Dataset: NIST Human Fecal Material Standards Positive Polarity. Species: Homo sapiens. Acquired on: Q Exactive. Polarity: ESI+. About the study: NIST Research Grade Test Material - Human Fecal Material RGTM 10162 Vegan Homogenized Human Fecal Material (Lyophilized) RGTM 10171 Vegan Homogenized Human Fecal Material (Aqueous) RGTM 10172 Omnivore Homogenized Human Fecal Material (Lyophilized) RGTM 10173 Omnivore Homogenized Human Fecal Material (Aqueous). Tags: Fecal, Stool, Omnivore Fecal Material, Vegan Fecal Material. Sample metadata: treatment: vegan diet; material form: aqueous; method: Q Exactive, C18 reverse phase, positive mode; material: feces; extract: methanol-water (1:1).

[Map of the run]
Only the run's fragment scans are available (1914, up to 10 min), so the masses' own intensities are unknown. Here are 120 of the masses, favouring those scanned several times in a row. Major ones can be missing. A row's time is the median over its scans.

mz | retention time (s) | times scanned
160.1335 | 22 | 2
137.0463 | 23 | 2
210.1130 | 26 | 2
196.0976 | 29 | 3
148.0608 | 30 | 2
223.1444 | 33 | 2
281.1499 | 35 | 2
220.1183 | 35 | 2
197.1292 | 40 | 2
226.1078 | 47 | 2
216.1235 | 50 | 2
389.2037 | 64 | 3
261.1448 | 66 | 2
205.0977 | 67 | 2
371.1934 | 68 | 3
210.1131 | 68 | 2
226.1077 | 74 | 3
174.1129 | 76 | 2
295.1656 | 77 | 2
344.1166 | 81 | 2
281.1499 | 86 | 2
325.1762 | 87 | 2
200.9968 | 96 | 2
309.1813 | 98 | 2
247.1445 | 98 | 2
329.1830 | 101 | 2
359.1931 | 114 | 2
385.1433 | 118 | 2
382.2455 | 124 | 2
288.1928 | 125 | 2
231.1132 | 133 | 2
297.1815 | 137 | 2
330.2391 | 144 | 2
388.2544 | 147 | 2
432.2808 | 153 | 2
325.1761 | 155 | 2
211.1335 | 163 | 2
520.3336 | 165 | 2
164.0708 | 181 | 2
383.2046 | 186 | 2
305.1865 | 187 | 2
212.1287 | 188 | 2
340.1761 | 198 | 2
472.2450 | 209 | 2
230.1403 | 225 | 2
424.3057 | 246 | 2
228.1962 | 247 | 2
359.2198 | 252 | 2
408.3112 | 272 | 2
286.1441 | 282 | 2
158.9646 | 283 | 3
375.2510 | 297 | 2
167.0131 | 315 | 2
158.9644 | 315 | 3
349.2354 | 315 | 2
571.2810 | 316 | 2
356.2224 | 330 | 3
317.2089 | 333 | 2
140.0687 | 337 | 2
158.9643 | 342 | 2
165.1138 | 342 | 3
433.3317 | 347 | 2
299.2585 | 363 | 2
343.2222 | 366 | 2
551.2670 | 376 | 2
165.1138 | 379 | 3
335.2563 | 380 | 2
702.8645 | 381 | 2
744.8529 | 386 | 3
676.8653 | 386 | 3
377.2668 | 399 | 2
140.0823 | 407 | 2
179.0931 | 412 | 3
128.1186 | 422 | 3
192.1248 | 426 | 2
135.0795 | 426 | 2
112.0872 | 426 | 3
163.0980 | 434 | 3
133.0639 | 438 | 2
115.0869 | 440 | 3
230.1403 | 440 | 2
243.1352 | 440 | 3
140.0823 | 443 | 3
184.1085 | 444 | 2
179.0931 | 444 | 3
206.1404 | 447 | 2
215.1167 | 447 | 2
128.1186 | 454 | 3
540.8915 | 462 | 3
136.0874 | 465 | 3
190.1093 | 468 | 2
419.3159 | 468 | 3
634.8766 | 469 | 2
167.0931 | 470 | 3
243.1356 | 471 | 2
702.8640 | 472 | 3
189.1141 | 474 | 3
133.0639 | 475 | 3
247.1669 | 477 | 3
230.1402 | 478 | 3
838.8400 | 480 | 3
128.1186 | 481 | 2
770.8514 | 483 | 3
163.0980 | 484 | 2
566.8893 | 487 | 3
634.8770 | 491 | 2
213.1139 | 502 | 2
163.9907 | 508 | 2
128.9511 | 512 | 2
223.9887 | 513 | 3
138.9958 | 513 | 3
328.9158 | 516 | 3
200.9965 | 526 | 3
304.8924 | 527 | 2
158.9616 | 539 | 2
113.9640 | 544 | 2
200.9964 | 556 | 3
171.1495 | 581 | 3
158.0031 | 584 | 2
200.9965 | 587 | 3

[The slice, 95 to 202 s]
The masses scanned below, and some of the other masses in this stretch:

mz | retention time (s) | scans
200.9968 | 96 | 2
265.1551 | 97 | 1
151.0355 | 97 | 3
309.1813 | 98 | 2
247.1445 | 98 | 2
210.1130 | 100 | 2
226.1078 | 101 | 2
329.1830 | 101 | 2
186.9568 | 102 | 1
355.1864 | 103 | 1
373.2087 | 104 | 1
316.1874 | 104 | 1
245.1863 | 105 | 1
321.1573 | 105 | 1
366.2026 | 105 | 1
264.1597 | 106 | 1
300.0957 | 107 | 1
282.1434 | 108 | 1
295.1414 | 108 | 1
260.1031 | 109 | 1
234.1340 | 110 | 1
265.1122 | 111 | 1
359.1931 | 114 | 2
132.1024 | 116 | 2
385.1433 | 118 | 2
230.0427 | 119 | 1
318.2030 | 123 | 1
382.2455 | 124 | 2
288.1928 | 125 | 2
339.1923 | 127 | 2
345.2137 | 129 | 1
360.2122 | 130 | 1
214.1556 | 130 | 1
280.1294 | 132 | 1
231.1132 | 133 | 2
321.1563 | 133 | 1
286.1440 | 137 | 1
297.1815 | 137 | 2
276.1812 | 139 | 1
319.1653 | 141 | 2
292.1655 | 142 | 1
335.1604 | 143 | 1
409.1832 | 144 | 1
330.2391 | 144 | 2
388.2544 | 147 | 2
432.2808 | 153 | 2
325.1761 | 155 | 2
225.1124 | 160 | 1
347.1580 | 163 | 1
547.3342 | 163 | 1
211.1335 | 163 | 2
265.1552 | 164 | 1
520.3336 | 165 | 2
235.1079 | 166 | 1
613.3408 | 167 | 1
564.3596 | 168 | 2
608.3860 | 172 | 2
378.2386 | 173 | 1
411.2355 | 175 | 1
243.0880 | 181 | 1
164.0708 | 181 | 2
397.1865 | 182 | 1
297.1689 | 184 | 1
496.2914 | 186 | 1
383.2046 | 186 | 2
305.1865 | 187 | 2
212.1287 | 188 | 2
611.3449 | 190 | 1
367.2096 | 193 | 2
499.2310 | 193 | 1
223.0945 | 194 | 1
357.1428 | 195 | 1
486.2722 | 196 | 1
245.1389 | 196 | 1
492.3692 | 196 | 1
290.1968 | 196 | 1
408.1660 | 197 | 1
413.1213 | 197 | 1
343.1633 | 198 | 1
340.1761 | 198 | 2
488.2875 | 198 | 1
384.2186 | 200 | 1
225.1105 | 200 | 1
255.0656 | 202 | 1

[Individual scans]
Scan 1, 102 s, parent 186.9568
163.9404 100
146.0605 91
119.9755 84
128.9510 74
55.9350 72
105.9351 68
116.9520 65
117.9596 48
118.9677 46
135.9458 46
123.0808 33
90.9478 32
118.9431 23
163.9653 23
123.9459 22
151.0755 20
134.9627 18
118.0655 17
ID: Reads as inorganic or metal-containing ion. Confidence 0.80.

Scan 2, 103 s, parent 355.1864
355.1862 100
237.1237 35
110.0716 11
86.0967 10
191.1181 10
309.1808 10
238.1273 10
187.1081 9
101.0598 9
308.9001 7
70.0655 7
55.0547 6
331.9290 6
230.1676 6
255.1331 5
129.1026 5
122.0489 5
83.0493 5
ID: Tentative composition C17H27N2O6+. This scan alone may not settle the call. Confidence 0.73.
Assigned peaks: m/z 355.1862 C17H27N2O6+ precursor | m/z 309.1808 C16H25N2O4+ loss of CH2O2 | m/z 237.1237 C12H17N2O3+ | m/z 230.1676 C16H22O+• | m/z 191.1181 C11H15N2O+ | m/z 187.1081 C8H15N2O3+ | m/z 129.1026 C6H13N2O+ | m/z 101.0598 C5H9O2+ | m/z 86.0967 C5H12N+ | m/z 83.0493 C5H7O+ | m/z 70.0655 C4H8N+ | m/z 55.0547 C4H7+
Structure candidates for C17H26N2O6 [M+H]+, most likely first: CC(=O)N1CCCC1C(=O)OCCCOC(=O)C1CCCN1C(C)=O 0.08 | CC(C)CC1C(=O)N2CCCC2C2(O)OC(C(=O)O)(C(C)C)C(=O)N12 0.04 | not listed 0.88

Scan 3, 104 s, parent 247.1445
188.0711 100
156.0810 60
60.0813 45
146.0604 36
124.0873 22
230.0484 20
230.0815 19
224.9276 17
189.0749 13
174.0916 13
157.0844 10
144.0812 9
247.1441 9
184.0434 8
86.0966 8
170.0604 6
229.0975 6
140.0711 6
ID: Composition C14H19N2O2+; not identified further. Confidence 1.00.
Assigned peaks: m/z 247.1441 C14H19N2O2+ precursor | m/z 188.0711 C11H10NO2+ loss of C3H9N | m/z 174.0916 C11H12NO+ loss of C3H7NO | m/z 170.0604 C11H8NO+ | m/z 156.0810 C11H10N+ loss of C3H9NO2 | m/z 146.0604 C9H8NO+ | m/z 144.0812 C10H10N+ | m/z 140.0711 C7H10NO2+ | m/z 86.0966 C5H12N+ | m/z 60.0813 C3H10N+

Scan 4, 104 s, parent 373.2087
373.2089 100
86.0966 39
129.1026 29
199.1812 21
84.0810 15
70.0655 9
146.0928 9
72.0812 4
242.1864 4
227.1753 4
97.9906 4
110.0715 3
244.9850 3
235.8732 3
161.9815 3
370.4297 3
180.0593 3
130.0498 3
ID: Fragments with one fitting formula: 146.0928 C5H12N3O2+, 130.0498 C5H8NO3+, 129.1026 C6H13N2O+, 110.0715 C5H8N3+, 86.0966 C5H12N+, 84.0810 C5H10N+, 72.0812 C4H10N+, 70.0655 C4H8N+. Possible markers: 86.0966 (leucine or isoleucine immonium), 84.0810 (lysine or pipecolate immonium), 70.0655 (proline immonium). Formula candidates: C16H29N4O6+ 0.48. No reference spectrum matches.

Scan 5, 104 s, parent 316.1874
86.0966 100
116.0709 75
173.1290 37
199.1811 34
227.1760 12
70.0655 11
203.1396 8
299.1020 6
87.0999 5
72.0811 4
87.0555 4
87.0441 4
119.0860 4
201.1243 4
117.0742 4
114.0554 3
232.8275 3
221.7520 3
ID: Likely formula C14H25N3O5 ([M+H]+, ion C14H26N3O5+). Confidence 0.98.
Assigned peaks: m/z 227.1760 C12H23N2O2+ loss of C2H3NO3 | m/z 203.1396 C9H19N2O3+ | m/z 199.1811 C11H23N2O+ | m/z 173.1290 C8H17N2O2+ | m/z 116.0709 C5H10NO2+ | m/z 87.0555 C3H7N2O+ | m/z 86.0966 C5H12N+ | m/z 72.0811 C4H10N+ | m/z 70.0655 C4H8N+
Structure candidates for C14H25N3O5 [M+H]+, most likely first: Ser-Ile-Pro, CCC(C)C(NC(=O)C(N)CO)C(=O)N1CCCC1C(=O)O 0.17 | Ser-Leu-Pro, CC(C)CC(NC(=O)C(N)CO)C(=O)N1CCCC1C(=O)O 0.05 | Ile-Ser-Pro, CCC(C)C(N)C(=O)NC(CO)C(=O)N1CCCC1C(=O)O 0.05 | not listed 0.73

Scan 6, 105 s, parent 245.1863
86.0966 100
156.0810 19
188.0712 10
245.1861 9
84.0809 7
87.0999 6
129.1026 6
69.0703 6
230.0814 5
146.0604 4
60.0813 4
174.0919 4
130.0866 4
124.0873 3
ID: [M+H]+ of C12H24N2O3; probably Leucylleucine, CC(C)CC(N)C(=O)NC(CC(C)C)C(=O)O or a near isomer. Confidence 0.74. Likely class: Carboxylic acids and derivatives.
Assigned peaks: m/z 245.1861 C12H25N2O3+ precursor | m/z 129.1026 C6H13N2O+ | m/z 86.0966 C5H12N+ | m/z 84.0809 C5H10N+ | m/z 69.0703 C5H9+ | m/z 60.0813 C3H10N+

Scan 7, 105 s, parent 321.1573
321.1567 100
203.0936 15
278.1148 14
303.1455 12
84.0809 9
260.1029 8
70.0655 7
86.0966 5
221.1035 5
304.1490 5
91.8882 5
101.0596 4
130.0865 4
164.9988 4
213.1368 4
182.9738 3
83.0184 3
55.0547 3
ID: Fragments with one fitting formula: 130.0865 C6H12NO2+, 101.0596 C5H9O2+, 86.0966 C5H12N+, 84.0809 C5H10N+, 70.0655 C4H8N+, 55.0547 C4H7+. Possible markers: 86.0966 (leucine or isoleucine immonium), 84.0809 (lysine or pipecolate immonium), 70.0655 (proline immonium). No confident formula. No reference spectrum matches.

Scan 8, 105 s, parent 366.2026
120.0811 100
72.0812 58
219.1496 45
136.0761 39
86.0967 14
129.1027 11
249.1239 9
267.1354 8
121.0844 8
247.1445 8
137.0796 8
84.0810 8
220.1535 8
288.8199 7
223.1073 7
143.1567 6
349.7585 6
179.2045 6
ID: Likely formula C18H27N3O5 ([M+H]+, ion C18H28N3O5+). Confidence 0.97.
Assigned peaks: m/z 267.1354 C13H19N2O4+ loss of C5H9NO | m/z 249.1239 C13H17N2O3+ | m/z 247.1445 C14H19N2O2+ | m/z 223.1073 C11H15N2O3+ | m/z 219.1496 C13H19N2O+ | m/z 136.0761 C8H10NO+ | m/z 129.1027 C6H13N2O+ | m/z 120.0811 C8H10N+ | m/z 86.0967 C5H12N+ | m/z 84.0810 C5H10N+ | m/z 72.0812 C4H10N+

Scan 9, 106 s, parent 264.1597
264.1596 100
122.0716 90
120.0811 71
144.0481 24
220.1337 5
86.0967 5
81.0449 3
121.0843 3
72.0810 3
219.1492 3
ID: Tentative composition C15H22NO3+. This spectrum alone may not be enough to confirm it.

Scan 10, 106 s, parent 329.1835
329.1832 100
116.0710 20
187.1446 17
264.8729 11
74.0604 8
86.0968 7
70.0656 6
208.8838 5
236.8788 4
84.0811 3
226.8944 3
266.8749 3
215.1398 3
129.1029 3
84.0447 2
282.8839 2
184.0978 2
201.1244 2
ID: Fragments with one fitting formula: 129.1029 C6H13N2O+, 116.0710 C5H10NO2+, 86.0968 C5H12N+, 84.0811 C5H10N+, 84.0447 C4H6NO+, 74.0604 C3H8NO+, 70.0656 C4H8N+. Possible markers: 86.0968 (leucine or isoleucine immonium), 70.0656 (proline immonium). No confident formula. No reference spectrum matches.

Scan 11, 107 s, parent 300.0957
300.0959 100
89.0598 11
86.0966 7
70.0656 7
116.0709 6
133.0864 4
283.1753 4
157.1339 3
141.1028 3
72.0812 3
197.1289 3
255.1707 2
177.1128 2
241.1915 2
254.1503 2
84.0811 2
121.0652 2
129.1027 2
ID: Likely formula C13H15N3O4 ([M+Na]+, ion C13H15N3NaO4+). This ion alone may not settle the call. Confidence 0.81.
Assigned peaks: m/z 300.0959 C13H15N3NaO4+ precursor | m/z 141.1028 C7H13N2O+ | m/z 121.0652 C8H9O+ | m/z 116.0709 C5H10NO2+ | m/z 89.0598 C4H9O2+ | m/z 86.0966 C5H12N+ | m/z 84.0811 C5H10N+ | m/z 72.0812 C4H10N+ | m/z 70.0656 C4H8N+

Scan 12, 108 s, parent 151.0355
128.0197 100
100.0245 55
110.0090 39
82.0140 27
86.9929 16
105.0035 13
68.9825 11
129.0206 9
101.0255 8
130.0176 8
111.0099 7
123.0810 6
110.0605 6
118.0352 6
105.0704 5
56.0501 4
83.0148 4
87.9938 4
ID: Likely magnesium adduct ion: MgC5H7N2O2+. Confidence 0.79.

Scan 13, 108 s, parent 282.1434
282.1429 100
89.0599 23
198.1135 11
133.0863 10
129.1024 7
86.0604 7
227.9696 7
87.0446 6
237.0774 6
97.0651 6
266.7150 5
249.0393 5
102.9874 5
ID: Likely formula C11H21N3O4 ([M+Na]+, ion C11H21N3NaO4+). Confidence 0.84. Likely class: Carboxylic acids and derivatives. This ion alone may not settle the call.
Assigned peaks: m/z 282.1429 C11H21N3NaO4+ precursor | m/z 198.1135 C10H16NO3+ loss of CH5N2NaO | m/z 133.0863 C6H13O3+ | m/z 129.1024 C6H13N2O+ | m/z 97.0651 C6H9O+ | m/z 89.0599 C4H9O2+ | m/z 87.0446 C4H7O2+ | m/z 86.0604 C4H8NO+

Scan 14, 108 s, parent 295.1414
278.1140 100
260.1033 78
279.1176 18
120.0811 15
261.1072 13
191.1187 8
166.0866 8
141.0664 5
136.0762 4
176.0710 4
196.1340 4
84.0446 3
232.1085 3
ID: Appears at about the same time as scan 11, and together they fit one molecule, C13H15N3O4, as [M+Na]+ there and [M+NH4]+ here. The ion is then C13H19N4O4+.
Assigned peaks: m/z 278.1140 C13H16N3O4+ loss of NH3 | m/z 260.1033 C13H14N3O3+ loss of H2O + NH3 | m/z 191.1187 C11H15N2O+ | m/z 166.0866 C9H12NO2+ | m/z 141.0664 C6H9N2O2+ | m/z 120.0811 C8H10N+

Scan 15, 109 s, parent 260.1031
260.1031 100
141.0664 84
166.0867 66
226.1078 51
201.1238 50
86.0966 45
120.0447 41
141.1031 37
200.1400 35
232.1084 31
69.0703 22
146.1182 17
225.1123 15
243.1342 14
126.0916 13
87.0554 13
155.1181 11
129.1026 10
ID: Composition C13H14N3O3+; not identified further. This ion alone may not settle the call.

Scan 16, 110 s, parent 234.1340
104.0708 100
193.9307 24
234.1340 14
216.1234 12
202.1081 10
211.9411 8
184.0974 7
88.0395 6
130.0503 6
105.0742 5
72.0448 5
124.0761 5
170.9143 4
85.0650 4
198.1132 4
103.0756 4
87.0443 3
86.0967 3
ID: [M+H]+ of C10H19NO5; best candidate, uncertain: Methyl pantothenate, COC(=O)CCNC(=O)C(O)C(C)(C)CO. Confidence 0.54. Likely class: Carboxylic acids and derivatives.
Assigned peaks: m/z 234.1340 C10H20NO5+ precursor | m/z 216.1234 C10H18NO4+ loss of H2O | m/z 202.1081 C9H16NO4+ loss of CH4O | m/z 198.1132 C10H16NO3+ loss of 2 H2O | m/z 184.0974 C9H14NO3+ | m/z 130.0503 C5H8NO3+ | m/z 124.0761 C7H10NO+ | m/z 104.0708 C4H10NO2+ | m/z 88.0395 C3H6NO2+ | m/z 85.0650 C5H9O+ | m/z 72.0448 C3H6NO+
Structure candidates for C10H19NO5 [M+H]+, most likely first: Methyl pantothenate, COC(=O)CCNC(=O)C(O)C(C)(C)CO 0.54 | not listed 0.46

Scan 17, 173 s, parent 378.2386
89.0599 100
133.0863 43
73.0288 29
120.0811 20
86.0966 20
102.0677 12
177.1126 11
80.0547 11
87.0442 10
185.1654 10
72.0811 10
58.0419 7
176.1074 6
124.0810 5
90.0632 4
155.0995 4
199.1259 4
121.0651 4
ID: [M+H]+ of C20H31N3O4; a weak lead is Val-Leu-Phe, CC(C)CC(NC(=O)C(N)C(C)C)C(=O)NC(Cc1ccccc1)C(=O)O or something close to it. Confidence 0.50. Likely class: Polypeptides.
Assigned peaks: m/z 185.1654 C10H21N2O+ | m/z 176.1074 C11H14NO+ | m/z 120.0811 C8H10N+ | m/z 87.0442 C4H7O2+ | m/z 86.0966 C5H12N+ | m/z 73.0288 C3H5O2+ | m/z 72.0811 C4H10N+

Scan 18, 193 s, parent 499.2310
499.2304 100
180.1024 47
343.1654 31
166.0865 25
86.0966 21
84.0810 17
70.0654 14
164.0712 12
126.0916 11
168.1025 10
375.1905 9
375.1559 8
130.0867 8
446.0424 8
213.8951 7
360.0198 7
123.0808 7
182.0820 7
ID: Fragments with one fitting formula: 168.1025 C9H14NO2+, 130.0867 C6H12NO2+, 126.0916 C7H12NO+, 123.0808 C8H11O+, 86.0966 C5H12N+, 84.0810 C5H10N+, 70.0654 C4H8N+. Possible markers: 86.0966 (leucine or isoleucine immonium), 84.0810 (lysine or pipecolate immonium), 70.0654 (proline immonium). No confident formula. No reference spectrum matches.

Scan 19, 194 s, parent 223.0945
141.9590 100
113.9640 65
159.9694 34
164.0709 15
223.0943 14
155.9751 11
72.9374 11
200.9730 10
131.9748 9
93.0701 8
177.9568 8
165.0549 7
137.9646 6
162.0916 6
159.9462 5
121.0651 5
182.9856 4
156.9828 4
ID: Tentative composition C10H16NaO4+. This spectrum alone may not be enough to confirm it. Much of the strong signal is not assigned to this ion.

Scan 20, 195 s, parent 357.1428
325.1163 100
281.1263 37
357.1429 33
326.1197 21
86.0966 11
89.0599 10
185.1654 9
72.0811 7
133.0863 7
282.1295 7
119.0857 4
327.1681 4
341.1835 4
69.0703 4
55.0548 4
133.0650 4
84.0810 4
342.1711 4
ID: Likely formula C17H22N2O5 ([M+Na]+, ion C17H22N2NaO5+). This scan alone may not settle the call. Confidence 0.74.
Assigned peaks: m/z 357.1429 C17H22N2NaO5+ precursor | m/z 325.1163 C16H18N2NaO4+ loss of CH4O | m/z 281.1263 C15H18N2NaO2+ loss of C2H4O3 | m/z 119.0857 C9H11+ | m/z 86.0966 C5H12N+ | m/z 72.0811 C4H10N+ | m/z 69.0703 C5H9+

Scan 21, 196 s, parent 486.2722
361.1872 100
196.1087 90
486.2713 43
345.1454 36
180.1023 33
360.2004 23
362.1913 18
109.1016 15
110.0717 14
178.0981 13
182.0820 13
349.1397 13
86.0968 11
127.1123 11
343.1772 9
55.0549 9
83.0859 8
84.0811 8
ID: Fragments with one fitting formula: 127.1123 C8H15O+, 110.0717 C5H8N3+, 109.1016 C8H13+, 86.0968 C5H12N+, 84.0811 C5H10N+, 83.0859 C6H11+, 55.0549 C4H7+. No confident formula. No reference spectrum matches.

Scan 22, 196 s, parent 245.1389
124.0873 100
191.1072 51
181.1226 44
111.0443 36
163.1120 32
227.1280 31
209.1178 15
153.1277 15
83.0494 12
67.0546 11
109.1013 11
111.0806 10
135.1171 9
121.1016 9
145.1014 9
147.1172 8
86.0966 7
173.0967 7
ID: Likely formula C12H20O5 ([M+H]+, ion C12H21O5+). Confidence 0.95.
Assigned peaks: m/z 227.1280 C12H19O4+ loss of H2O | m/z 209.1178 C12H17O3+ loss of 2 H2O | m/z 191.1072 C12H15O2+ loss of 3 H2O | m/z 181.1226 C11H17O2+ loss of CH2O2 + H2O | m/z 173.0967 C12H13O+ | m/z 163.1120 C11H15O+ | m/z 153.1277 C10H17O+ loss of C2H4O4 | m/z 147.1172 C11H15+ | m/z 145.1014 C11H13+ | m/z 135.1171 C10H15+ | m/z 121.1016 C9H13+ | m/z 111.0806 C7H11O+ | m/z 111.0443 C6H7O2+ | m/z 109.1013 C8H13+ | m/z 83.0494 C5H7O+ | m/z 67.0546 C5H7+
Structure candidates for C12H20O5 [M+H]+, most likely first: 4-Oxododecanedioic acid, O=C(O)CCCCCCCC(=O)CCC(=O)O 0.18 | not listed 0.82

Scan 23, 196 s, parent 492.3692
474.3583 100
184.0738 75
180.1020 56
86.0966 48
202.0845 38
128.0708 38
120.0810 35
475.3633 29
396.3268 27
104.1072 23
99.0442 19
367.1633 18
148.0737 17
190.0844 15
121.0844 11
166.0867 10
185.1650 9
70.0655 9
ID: Neutral losses: H2O to 474.3583. Fragments with one fitting formula: 166.0867 C9H12NO2+, 128.0708 C6H10NO2+, 120.0810 C8H10N+, 104.1072 C5H14NO+, 99.0442 C5H7O2+, 86.0966 C5H12N+, 70.0655 C4H8N+. Possible markers: 120.0810 (phenylalanine immonium), 104.1072 (choline). No confident formula. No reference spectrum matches.

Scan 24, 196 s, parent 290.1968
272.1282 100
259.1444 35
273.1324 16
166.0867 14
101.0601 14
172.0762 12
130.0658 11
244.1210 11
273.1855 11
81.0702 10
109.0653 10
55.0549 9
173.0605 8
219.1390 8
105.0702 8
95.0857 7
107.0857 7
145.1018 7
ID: Fragments with one fitting formula: 101.0601 C5H9O2+, 95.0857 C7H11+, 81.0702 C6H9+, 55.0549 C4H7+. No confident formula. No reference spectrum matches.

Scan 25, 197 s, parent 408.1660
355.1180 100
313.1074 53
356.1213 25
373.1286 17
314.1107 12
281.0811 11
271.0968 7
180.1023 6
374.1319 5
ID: [M+NH4]+ of C20H22O8; best candidate, uncertain: COc1cc(CCC(=O)O)cc(-c2cc(CCC(=O)O)cc(OC)c2O)c1O. Confidence 0.64. Likely class: Phenylpropanoic acids.
Assigned peaks: m/z 373.1286 C20H21O7+ loss of H2O + NH3 | m/z 355.1180 C20H19O6+ loss of 2 H2O + NH3 | m/z 313.1074 C18H17O5+ | m/z 281.0811 C17H13O4+ | m/z 271.0968 C16H15O4+ | m/z 180.1023 C10H14NO2+
Structure candidates for C20H22O8 [M+NH4]+, most likely first: COc1cc(CCC(=O)O)cc(-c2cc(CCC(=O)O)cc(OC)c2O)c1O 0.64 | not listed 0.36

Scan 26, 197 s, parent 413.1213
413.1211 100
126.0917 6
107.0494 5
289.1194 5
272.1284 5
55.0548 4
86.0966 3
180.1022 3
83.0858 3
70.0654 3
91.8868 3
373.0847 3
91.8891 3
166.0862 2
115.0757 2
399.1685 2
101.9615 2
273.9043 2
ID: Comes out with scan 25, and the two masses fit one molecule, C20H22O8, as [M+NH4]+ there and [M+Na]+ here. Going by this scan only: Fragments with one fitting formula: 126.0917 C7H12NO+, 115.0757 C6H11O2+, 107.0494 C7H7O+, 86.0966 C5H12N+, 83.0858 C6H11+, 70.0654 C4H8N+, 55.0548 C4H7+. Possible markers: 86.0966 (leucine or isoleucine immonium), 70.0654 (proline immonium). No confident formula. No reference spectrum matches.

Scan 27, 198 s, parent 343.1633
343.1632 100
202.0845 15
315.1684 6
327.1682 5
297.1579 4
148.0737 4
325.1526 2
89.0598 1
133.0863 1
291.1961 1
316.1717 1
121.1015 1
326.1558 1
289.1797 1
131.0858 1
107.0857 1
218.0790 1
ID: Likely formula C17H24N2O4 ([M+Na]+, ion C17H24N2NaO4+). Confidence 0.73.
Assigned peaks: m/z 343.1632 C17H24N2NaO4+ precursor | m/z 325.1526 C17H22N2NaO3+ loss of H2O | m/z 315.1684 C16H24N2NaO3+ loss of CO | m/z 297.1579 C16H22N2NaO2+ loss of CH2O2 | m/z 202.0845 C10H13NNaO2+ | m/z 148.0737 C7H11NNaO+ | m/z 121.1015 C9H13+

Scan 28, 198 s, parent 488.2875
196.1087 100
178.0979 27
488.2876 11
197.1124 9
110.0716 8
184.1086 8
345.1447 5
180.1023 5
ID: Fragments with one fitting formula: 110.0716 C5H8N3+. Formula candidates: C25H38N5O5+ 0.30. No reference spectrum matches.

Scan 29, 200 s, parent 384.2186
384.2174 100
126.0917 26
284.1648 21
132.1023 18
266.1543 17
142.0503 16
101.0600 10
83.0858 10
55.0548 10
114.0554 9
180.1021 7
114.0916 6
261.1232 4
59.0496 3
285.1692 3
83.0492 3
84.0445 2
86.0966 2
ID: Tentative composition C23H30NO4+. Confidence 0.51.
Assigned peaks: m/z 384.2174 C23H30NO4+ precursor | m/z 284.1648 C18H22NO2+ | m/z 266.1543 C18H20NO+ | m/z 180.1021 C10H14NO2+ | m/z 142.0503 C6H8NO3+ | m/z 132.1023 C6H14NO2+ | m/z 126.0917 C7H12NO+ | m/z 114.0916 C6H12NO+ | m/z 114.0554 C5H8NO2+ | m/z 101.0600 C5H9O2+ | m/z 86.0966 C5H12N+ | m/z 84.0445 C4H6NO+ | m/z 83.0858 C6H11+ | m/z 83.0492 C5H7O+ | m/z 59.0496 C3H7O+ | m/z 55.0548 C4H7+

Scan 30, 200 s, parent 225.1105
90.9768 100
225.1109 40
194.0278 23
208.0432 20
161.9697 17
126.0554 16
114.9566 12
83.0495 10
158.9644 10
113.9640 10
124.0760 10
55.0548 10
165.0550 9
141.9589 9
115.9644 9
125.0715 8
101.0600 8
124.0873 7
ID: Fragments with one fitting formula: 124.0873 C6H10N3+, 101.0600 C5H9O2+, 83.0495 C5H7O+, 55.0548 C4H7+. No confident formula. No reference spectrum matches.

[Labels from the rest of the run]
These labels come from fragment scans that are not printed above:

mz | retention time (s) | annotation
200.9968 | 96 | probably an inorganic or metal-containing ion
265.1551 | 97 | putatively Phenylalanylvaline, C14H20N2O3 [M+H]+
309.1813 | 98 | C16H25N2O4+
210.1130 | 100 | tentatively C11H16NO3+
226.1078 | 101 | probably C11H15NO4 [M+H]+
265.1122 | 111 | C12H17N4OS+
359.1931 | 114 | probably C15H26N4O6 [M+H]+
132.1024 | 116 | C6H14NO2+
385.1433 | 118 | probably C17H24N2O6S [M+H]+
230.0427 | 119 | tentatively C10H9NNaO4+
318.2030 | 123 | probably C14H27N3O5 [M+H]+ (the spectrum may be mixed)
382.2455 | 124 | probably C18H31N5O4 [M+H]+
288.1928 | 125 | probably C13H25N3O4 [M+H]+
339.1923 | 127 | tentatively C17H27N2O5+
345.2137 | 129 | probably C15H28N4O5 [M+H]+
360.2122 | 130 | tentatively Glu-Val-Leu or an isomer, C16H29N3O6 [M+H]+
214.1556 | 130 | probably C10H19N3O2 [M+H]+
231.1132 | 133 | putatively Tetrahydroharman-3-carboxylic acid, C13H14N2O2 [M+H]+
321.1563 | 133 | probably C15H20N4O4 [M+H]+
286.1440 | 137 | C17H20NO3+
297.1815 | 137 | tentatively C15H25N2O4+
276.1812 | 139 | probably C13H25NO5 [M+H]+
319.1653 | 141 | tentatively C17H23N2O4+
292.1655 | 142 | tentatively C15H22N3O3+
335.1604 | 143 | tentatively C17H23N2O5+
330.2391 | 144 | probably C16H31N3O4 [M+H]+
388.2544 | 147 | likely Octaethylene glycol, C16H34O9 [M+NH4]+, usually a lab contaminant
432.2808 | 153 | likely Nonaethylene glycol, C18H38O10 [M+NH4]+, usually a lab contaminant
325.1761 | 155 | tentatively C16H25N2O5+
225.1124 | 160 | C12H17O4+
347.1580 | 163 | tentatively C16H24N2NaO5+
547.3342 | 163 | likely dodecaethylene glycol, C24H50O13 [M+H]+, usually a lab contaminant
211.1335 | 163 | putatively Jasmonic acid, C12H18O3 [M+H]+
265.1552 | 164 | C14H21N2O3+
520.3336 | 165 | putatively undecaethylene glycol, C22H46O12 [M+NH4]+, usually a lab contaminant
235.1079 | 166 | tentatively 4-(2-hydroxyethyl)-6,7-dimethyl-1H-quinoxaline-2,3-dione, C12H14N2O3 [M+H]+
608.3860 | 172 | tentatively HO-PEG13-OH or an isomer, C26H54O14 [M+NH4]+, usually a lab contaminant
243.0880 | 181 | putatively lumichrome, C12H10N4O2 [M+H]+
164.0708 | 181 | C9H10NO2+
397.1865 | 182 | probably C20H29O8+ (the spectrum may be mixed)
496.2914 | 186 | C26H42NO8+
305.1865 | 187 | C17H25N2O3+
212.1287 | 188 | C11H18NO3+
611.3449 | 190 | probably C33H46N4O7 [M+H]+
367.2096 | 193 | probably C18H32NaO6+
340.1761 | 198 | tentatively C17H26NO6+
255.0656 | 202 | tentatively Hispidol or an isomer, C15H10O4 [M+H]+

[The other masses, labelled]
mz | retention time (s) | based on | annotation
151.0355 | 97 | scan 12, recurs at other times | probably a magnesium adduct ion (perhaps background, or a peak's tail)
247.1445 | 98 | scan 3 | C14H19N2O2+
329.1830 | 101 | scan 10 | unlabelled
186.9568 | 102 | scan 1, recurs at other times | probably an inorganic or metal-containing ion (perhaps background, or a peak's tail)
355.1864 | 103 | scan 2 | tentatively C17H27N2O6+
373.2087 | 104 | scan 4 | unlabelled
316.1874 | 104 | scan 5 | probably C14H25N3O5 [M+H]+
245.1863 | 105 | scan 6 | likely Leucylleucine or an isomer, C12H24N2O3 [M+H]+
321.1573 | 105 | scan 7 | unlabelled
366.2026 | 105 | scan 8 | probably C18H27N3O5 [M+H]+
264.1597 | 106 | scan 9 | tentatively C15H22NO3+
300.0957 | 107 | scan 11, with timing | probably [M+Na]+ of the molecule that gives 295.1414 (C13H15N3O4)
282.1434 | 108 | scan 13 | probably C11H21N3O4 [M+Na]+
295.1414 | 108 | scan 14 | probably C13H15N3O4 [M+NH4]+
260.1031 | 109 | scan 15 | probably C13H14N3O3+
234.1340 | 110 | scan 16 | tentatively Methyl pantothenate, C10H19NO5 [M+H]+
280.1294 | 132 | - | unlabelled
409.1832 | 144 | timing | probably [M+K]+ of the molecule that gives 388.2544 (likely Octaethylene glycol), usually a lab contaminant
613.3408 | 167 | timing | probably [M+Na]+ of the molecule that gives 608.3860 (tentatively HO-PEG13-OH or an isomer), usually a lab contaminant
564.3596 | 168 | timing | probably [M+NH4]+ of the molecule that gives 547.3342 (likely dodecaethylene glycol), usually a lab contaminant
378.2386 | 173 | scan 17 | tentatively Val-Leu-Phe or an isomer, C20H31N3O4 [M+H]+
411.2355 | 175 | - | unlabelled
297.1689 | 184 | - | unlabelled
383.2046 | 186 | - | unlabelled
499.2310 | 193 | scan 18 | unlabelled
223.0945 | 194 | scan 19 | tentatively C10H16NaO4+ (the spectrum may be mixed)
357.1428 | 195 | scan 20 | probably C17H22N2O5 [M+Na]+
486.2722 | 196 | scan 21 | unlabelled
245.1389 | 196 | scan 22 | probably C12H20O5 [M+H]+
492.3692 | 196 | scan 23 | unlabelled
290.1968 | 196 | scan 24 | unlabelled
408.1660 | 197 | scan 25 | tentatively COc1cc(CCC(=O)O)cc(-c2cc(CCC(=O)O)cc(OC)c2O)c1O, C20H22O8 [M+NH4]+
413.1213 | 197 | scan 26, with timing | probably [M+Na]+ of the molecule that gives 408.1660 (C20H22O8)
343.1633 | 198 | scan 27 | probably C17H24N2O4 [M+Na]+
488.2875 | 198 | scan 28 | unlabelled
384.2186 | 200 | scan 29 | tentatively C23H30NO4+
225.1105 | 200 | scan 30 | unlabelled

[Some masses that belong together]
- At 108 s, 2 masses probably come from one molecule, C13H15N3O4: 295.1414 [M+NH4]+ and 300.0957 [M+Na]+.
- At 147 s, 2 masses probably come from one molecule, likely Octaethylene glycol (C16H34O9), usually a lab contaminant: 388.2544 [M+NH4]+ and 409.1832 [M+K]+.
- At 163 s, 2 masses probably come from one molecule, likely dodecaethylene glycol (C24H50O13), usually a lab contaminant: 547.3342 [M+H]+ and 564.3596 [M+NH4]+.
- At 172 s, 2 masses probably come from one molecule, tentatively HO-PEG13-OH or an isomer (C26H54O14), usually a lab contaminant: 608.3860 [M+NH4]+ and 613.3408 [M+Na]+.
- At 197 s, 2 masses probably come from one molecule, tentatively COc1cc(CCC(=O)O)cc(-c2cc(CCC(=O)O)cc(OC)c2O)c1O (C20H22O8): 408.1660 [M+NH4]+ and 413.1213 [M+Na]+.